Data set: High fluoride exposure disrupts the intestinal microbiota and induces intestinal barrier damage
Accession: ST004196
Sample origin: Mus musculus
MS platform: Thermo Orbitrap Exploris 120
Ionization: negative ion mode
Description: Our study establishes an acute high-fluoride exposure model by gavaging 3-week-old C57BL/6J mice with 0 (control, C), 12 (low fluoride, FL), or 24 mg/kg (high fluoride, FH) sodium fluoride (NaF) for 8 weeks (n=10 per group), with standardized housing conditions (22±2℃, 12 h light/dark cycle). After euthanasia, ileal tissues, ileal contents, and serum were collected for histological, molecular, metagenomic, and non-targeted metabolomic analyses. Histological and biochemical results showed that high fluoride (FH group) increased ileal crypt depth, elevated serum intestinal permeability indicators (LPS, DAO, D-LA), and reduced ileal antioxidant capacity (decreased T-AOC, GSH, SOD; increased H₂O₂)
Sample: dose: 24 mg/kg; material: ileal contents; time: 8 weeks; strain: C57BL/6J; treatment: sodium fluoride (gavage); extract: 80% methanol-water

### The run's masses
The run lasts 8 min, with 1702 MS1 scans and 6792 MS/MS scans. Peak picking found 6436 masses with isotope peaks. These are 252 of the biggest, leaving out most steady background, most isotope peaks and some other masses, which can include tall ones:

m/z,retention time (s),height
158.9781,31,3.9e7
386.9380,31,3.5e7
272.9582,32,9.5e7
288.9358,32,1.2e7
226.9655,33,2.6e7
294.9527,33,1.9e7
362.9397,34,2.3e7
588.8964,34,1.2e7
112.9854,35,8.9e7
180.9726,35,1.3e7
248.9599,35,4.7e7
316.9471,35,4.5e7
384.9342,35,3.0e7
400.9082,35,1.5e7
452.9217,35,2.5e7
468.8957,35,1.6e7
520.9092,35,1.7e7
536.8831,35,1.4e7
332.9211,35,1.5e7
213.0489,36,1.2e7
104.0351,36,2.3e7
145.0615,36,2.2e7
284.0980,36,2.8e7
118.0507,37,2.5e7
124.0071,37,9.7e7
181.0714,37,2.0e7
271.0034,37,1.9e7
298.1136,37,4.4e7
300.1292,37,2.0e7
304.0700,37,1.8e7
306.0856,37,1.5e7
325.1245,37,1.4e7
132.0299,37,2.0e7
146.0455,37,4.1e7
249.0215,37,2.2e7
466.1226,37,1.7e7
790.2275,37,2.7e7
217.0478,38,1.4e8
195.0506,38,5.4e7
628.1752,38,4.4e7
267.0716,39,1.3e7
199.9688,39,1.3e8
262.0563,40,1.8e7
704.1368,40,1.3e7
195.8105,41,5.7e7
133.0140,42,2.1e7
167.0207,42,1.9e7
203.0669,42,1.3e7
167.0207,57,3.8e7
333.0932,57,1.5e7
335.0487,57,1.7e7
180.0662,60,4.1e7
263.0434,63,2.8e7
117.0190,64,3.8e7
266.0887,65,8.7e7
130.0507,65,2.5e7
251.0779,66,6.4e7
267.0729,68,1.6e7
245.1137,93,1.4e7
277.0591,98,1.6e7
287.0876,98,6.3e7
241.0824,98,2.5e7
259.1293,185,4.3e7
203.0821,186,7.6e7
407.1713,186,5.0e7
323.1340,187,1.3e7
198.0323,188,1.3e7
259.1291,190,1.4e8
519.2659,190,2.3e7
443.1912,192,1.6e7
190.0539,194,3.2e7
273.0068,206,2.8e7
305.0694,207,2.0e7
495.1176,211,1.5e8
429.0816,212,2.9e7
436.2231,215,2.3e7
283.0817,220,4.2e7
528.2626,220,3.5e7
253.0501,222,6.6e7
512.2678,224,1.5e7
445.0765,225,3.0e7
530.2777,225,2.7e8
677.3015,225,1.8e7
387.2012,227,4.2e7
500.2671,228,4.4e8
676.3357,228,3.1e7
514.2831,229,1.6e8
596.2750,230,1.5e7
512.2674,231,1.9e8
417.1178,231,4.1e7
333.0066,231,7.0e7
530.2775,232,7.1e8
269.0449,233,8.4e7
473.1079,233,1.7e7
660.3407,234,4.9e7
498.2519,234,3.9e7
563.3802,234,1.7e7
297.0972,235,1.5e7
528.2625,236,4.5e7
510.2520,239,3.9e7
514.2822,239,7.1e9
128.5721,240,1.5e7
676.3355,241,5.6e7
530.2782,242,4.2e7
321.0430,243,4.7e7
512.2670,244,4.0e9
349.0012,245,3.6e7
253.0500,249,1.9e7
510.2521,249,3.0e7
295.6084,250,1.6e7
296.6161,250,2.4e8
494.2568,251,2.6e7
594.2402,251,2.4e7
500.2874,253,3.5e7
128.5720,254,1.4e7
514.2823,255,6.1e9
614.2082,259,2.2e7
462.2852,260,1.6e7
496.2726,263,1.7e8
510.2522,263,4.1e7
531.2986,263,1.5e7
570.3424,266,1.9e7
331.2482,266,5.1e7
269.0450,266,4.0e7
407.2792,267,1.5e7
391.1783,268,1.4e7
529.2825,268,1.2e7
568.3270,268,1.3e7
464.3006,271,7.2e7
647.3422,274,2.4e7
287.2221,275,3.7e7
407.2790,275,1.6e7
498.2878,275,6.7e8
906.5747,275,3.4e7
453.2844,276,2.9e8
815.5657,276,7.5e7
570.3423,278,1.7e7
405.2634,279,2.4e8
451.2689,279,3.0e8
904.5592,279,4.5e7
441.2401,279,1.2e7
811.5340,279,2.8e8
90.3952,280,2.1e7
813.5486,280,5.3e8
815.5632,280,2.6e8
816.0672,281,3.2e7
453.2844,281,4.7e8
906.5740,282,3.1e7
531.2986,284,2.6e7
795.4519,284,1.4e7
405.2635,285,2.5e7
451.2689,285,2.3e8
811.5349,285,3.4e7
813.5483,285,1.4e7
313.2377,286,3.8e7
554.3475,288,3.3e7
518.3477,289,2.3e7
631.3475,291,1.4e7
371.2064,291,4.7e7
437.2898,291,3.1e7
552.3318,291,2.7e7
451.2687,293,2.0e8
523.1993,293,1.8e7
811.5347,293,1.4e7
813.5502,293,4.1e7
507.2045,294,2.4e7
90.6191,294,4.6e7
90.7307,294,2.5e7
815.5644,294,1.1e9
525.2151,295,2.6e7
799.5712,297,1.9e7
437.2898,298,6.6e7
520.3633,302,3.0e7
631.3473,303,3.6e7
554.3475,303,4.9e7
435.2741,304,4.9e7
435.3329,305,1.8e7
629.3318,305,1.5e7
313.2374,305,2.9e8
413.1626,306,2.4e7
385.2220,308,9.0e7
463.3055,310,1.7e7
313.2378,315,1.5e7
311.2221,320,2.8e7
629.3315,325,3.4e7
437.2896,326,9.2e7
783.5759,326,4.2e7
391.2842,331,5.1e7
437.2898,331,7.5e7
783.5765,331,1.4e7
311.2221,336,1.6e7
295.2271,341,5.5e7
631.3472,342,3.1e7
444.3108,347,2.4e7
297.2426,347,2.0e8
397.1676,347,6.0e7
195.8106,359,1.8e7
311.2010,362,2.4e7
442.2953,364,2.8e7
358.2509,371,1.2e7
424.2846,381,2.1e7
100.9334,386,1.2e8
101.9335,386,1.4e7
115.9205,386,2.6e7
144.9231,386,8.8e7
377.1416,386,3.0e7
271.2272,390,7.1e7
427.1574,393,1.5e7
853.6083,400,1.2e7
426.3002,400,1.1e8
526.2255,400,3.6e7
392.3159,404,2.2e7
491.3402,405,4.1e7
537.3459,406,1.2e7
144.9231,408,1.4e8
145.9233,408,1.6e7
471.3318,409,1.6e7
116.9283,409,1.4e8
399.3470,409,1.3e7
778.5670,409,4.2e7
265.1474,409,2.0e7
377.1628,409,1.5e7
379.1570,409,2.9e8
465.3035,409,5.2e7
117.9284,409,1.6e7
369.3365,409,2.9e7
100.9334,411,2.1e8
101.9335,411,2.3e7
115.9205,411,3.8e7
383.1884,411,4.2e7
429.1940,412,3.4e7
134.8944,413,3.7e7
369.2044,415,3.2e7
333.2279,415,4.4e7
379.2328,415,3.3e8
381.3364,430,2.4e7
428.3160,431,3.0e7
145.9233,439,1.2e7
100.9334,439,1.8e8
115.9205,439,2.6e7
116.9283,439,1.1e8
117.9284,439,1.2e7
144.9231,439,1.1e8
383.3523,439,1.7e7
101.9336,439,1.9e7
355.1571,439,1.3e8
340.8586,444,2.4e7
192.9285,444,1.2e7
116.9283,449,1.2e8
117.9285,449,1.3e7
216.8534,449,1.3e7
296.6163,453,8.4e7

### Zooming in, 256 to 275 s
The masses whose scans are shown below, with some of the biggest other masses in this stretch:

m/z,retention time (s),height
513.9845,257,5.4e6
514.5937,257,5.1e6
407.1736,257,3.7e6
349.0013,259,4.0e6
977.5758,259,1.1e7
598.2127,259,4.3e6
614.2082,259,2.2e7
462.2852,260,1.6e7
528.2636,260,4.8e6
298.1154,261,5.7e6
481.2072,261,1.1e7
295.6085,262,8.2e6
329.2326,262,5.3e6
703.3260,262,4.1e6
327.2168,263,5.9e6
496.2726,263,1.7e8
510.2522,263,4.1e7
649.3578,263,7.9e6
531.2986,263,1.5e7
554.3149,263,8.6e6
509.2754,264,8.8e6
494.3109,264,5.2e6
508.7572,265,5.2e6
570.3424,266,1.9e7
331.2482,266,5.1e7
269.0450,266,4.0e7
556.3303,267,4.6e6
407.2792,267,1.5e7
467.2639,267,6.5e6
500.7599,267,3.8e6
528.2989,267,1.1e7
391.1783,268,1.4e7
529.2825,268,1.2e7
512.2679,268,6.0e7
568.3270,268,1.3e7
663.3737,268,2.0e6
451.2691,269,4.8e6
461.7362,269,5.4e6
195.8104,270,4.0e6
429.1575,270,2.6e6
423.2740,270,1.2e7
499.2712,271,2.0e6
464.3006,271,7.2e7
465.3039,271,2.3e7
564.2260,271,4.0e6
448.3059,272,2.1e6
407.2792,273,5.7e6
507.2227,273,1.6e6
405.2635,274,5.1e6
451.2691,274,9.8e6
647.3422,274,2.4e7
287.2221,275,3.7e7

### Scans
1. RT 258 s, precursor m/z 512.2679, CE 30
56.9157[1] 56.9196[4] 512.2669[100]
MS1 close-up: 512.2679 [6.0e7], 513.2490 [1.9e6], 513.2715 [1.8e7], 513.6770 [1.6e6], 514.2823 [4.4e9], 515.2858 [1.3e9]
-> Best ion formula, uncertain: C26H42NO7S-. This ion alone may not settle the call.

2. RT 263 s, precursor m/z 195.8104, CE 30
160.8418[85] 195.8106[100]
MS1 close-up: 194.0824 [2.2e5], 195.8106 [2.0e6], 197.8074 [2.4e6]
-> Reads as inorganic or metal-containing ion.

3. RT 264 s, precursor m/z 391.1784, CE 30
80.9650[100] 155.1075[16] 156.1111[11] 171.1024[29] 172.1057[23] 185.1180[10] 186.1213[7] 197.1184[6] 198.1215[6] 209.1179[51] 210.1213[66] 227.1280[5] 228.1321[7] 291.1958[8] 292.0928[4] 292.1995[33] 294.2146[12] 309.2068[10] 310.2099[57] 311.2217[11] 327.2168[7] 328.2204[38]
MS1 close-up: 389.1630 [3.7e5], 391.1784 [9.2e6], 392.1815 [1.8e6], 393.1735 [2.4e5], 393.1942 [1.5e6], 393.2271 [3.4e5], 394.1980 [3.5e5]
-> The ion is C18H31O7S-. This scan alone may not settle the call. Some main peaks are unassigned, so the spectrum may be mixed.

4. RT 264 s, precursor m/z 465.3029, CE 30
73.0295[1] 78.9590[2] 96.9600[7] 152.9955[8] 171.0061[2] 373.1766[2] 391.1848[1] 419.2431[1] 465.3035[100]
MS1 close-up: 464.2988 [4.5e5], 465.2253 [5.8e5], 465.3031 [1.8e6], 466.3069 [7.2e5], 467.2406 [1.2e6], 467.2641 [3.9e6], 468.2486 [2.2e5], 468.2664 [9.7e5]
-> Best ion formula, uncertain: C27H45O4S-.

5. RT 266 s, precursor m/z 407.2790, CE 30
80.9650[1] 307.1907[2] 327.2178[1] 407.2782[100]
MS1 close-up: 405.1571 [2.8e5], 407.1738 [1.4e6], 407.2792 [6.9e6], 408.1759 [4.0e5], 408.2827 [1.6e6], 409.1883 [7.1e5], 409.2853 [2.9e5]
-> C24H39O5-; most likely C24H40O5 as [M-H]-. No structure assigned. This scan alone may not settle the call.
Peak assignments: m/z 307.1907 C18H27O4-; m/z 327.2178 C18H31O5- (C6H8 lost); m/z 407.2782 C24H39O5- (precursor)

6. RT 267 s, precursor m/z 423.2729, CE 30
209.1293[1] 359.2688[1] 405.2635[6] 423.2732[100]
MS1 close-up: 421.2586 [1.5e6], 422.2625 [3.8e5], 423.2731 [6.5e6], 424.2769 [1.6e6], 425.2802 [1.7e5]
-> The ion is C24H39O6-. This scan alone may not settle the call.
Peak assignments: m/z 405.2635 C24H37O5- (H2O lost); m/z 423.2732 C24H39O6- (precursor)

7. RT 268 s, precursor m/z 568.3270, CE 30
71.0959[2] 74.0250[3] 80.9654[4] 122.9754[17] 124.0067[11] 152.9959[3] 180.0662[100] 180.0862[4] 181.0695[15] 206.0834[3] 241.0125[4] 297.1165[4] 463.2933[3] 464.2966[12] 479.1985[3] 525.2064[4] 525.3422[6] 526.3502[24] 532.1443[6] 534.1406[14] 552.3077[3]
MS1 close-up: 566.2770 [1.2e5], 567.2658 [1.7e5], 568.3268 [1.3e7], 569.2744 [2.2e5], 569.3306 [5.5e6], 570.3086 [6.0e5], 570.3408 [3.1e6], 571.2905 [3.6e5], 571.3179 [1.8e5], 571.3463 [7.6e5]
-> C33H46NO7-; most likely C33H47NO7 as [M-H]-. No structure assigned. Likely class: Steroids and steroid derivatives.
Structure candidates for C33H47NO7 [M-H]-, most likely first: CC(CCC(=O)NC(Cc1ccc(O)cc1)C(=O)O)C1CCC2C3C(O)CC4CC(=O)CCC4(C)C3CC(O)C12C (in silico) (0.10); CC(CCC(=O)NC(Cc1ccc(O)cc1)C(=O)O)C1CCC2C3C(=O)C(O)C4CC(O)CCC4(C)C3CCC12C (in silico) (0.04); other (0.86)
Peak assignments: m/z 180.0662 C9H10NO3-

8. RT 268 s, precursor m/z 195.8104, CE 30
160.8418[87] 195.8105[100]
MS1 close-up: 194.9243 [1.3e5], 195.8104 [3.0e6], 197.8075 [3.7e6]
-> Reads as inorganic or metal-containing ion.

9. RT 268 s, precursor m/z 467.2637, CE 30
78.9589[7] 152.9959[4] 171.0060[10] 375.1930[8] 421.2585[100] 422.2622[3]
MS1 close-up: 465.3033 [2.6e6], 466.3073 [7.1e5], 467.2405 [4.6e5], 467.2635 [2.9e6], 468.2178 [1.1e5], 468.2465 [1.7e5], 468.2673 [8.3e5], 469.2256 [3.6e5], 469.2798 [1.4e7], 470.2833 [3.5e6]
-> Best ion formula, uncertain: C25H39O8-. This ion alone may not settle the call.
Peak assignments: m/z 421.2585 C24H37O6- (CH2O2 lost)

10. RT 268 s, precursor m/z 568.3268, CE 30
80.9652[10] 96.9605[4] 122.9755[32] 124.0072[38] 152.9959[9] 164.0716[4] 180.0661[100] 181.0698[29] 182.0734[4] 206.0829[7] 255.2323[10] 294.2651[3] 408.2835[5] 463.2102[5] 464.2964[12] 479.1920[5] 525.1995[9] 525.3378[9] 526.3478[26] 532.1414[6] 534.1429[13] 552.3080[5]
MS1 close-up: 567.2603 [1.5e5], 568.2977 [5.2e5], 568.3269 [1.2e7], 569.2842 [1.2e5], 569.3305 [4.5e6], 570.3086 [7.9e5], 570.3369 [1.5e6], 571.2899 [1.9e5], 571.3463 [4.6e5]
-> C33H46NO7-; most likely C33H47NO7 as [M-H]-. No structure assigned. Some main peaks are unassigned, so the spectrum may be mixed.

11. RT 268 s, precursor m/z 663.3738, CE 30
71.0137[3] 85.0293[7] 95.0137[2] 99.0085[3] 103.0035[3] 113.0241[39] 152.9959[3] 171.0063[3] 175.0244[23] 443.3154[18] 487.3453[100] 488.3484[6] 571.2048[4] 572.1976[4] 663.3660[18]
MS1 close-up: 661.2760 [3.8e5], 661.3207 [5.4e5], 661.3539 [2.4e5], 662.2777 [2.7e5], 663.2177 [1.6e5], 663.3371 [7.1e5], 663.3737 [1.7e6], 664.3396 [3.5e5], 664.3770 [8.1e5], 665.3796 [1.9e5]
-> The ion is C36H55O11-.

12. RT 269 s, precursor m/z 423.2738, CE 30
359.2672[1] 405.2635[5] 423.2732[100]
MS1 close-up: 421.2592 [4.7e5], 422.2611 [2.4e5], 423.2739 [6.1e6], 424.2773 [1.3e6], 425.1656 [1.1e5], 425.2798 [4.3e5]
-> The ion is C24H39O6-. This scan alone may not settle the call.
Peak assignments: m/z 405.2635 C24H37O5- (H2O lost); m/z 423.2732 C24H39O6- (precursor)

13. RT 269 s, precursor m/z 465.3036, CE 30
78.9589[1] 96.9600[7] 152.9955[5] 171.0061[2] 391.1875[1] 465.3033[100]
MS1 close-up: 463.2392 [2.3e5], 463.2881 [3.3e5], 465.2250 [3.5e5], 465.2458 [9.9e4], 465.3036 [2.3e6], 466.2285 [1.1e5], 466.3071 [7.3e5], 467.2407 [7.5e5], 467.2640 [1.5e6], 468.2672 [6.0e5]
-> The ion is C26H42NO6-. The selected precursor is its M+1 isotope peak.

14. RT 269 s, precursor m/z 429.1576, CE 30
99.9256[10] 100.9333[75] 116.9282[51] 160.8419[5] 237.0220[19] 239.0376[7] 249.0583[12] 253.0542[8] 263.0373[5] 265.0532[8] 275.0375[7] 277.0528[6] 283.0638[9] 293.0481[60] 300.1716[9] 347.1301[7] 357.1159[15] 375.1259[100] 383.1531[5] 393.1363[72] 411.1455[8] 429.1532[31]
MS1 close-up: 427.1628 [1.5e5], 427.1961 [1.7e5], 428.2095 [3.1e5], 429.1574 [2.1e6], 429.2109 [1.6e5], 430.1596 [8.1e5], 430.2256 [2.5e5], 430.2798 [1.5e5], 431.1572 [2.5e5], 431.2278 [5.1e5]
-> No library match. No confident formula. Precursor loses 2 H2O to 393.1363, 3 H2O to 375.1259.

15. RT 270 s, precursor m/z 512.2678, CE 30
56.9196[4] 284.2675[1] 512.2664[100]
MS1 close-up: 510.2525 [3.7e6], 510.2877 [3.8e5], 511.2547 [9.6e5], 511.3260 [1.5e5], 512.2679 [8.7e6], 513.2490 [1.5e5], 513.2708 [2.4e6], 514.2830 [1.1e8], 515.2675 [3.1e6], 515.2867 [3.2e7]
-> Best ion formula, uncertain: C26H42NO7S-. May be an in-source fragment.

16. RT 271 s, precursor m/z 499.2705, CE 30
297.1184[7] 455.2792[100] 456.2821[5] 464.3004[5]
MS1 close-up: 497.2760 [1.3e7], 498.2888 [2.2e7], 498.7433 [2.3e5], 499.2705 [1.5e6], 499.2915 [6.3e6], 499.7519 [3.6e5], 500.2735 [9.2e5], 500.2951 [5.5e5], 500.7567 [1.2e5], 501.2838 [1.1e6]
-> Best ion formula, uncertain: C30H35N4O3-. The spectrum may be mixed.

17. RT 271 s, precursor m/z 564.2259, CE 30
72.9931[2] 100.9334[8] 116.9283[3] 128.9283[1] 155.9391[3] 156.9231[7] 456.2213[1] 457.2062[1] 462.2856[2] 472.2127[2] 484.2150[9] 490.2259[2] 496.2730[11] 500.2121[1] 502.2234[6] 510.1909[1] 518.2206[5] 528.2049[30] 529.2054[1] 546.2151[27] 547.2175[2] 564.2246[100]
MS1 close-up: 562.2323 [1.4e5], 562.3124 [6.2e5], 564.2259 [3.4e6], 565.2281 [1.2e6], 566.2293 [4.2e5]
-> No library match. No confident formula. Precursor loses H2O to 546.2151, 2 H2O to 528.2049, CH2O2 to 518.2206.

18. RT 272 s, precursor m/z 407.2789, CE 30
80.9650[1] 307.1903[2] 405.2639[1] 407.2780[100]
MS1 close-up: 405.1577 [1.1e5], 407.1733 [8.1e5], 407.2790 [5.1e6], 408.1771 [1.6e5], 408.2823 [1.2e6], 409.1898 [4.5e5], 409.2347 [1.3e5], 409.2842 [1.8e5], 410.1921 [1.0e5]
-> Best ion formula, uncertain: C24H39O5-. May be an in-source fragment.
Peak assignments: m/z 307.1903 C18H27O4-; m/z 407.2780 C24H39O5- (precursor)

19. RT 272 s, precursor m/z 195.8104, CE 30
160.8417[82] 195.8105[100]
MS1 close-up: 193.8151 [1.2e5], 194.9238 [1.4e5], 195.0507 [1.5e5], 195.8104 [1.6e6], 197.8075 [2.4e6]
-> Reads as inorganic or metal-containing ion.

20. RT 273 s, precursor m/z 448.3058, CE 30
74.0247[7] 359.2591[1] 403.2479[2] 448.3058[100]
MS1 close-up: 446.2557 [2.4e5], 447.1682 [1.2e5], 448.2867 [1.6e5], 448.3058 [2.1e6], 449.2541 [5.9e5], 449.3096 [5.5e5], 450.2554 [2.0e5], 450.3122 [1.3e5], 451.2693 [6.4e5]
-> Tentatively glycodeoxycholic acid, CC(CCC(=O)NCC(=O)O)C1CCC2C3CCC4CC(O)CCC4(C)C3CC(O)C12C or a related isomer (C26H43NO5, [M-H]-). Likely class: Steroids and steroid derivatives.
Structure candidates for C26H43NO5 [M-H]-, most likely first: glycodeoxycholic acid, CC(CCC(=O)NCC(=O)O)C1CCC2C3CCC4CC(O)CCC4(C)C3CC(O)C12C (0.41); Glycohyodeoxycholic acid, CC(CCC(=O)NCC(=O)O)C1CCC2C3CC(O)C4CC(O)CCC4(C)C3CCC12C (0.08); other (0.51)
Peak assignments: m/z 74.0247 C2H4NO2-; m/z 359.2591 C23H35O3- (C3H7NO2 lost); m/z 403.2479 C24H35O5- (C2H7N lost); m/z 448.3058 C26H42NO5- (precursor)

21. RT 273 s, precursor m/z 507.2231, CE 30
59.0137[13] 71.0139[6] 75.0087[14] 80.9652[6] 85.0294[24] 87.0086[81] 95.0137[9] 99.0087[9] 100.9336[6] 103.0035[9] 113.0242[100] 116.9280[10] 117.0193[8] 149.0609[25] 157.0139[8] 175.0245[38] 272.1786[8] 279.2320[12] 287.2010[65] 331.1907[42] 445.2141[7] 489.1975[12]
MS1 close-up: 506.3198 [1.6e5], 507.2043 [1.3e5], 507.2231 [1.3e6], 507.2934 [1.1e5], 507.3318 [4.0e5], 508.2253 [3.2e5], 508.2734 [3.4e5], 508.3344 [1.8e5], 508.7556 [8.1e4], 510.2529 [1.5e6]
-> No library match. Ranked ion formulas (unconfirmed): C26H35O10-, score 0.88. Top candidate: [M-H]- of C26H36O10. If C26H35O10-: assigned ions: 331.1907 C20H27O4-, 287.2010 C19H27O2-, 279.2320 C18H31O2-, 175.0245 C6H7O6-, 157.0139 C6H5O5-, 149.0609 C9H9O2-, 117.0193 C4H5O4-, 113.0242 C5H5O3-, 103.0035 C3H3O4-, 99.0087 C4H3O3-, 95.0137 C5H3O2-, 87.0086 C3H3O3-, 85.0294 C4H5O2-, 75.0087 C2H3O3-, 71.0139 C3H3O2-, 59.0137 C2H3O2-. Precursor loses C6H8O6 to 331.1907.

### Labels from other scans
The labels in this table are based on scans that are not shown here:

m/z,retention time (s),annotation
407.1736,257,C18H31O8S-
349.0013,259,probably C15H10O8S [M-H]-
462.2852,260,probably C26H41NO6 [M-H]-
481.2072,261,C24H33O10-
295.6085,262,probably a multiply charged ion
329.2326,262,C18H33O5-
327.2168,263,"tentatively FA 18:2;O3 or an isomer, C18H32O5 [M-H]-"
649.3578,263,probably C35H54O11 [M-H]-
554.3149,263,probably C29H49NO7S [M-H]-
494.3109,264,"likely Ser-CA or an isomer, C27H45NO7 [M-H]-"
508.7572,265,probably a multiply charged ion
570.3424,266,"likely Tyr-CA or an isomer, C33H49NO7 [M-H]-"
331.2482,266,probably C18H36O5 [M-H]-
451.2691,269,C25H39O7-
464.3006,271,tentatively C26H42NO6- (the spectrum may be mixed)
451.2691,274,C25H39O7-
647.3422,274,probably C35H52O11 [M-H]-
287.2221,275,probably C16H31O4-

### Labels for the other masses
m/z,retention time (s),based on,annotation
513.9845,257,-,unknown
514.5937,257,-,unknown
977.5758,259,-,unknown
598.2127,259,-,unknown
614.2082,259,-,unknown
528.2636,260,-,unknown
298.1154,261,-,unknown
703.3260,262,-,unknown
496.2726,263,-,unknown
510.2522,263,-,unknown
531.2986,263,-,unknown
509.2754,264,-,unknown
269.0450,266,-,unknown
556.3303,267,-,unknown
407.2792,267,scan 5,probably C24H40O5 [M-H]-
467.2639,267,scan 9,tentatively C25H39O8-
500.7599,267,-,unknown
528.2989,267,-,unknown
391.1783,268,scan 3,probably C18H31O7S- (the spectrum may be mixed)
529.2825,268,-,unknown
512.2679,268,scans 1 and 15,tentatively C26H42NO7S-
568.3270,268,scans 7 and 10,probably C33H47NO7 [M-H]-
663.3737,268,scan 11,probably C36H55O11-
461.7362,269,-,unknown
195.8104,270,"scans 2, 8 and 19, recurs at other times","probably an inorganic or metal-containing ion (perhaps background, or a peak's tail)"
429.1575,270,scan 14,unknown
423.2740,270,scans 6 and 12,probably C24H39O6-
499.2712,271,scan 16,tentatively C30H35N4O3- (the spectrum may be mixed)
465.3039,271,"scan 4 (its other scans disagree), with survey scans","probably an isotope peak of 464.3006, and not the ion that its scan alone suggests"
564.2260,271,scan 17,unknown
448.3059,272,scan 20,"tentatively glycodeoxycholic acid or an isomer, C26H43NO5 [M-H]-"
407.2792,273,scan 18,tentatively C24H39O5-
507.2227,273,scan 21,unknown
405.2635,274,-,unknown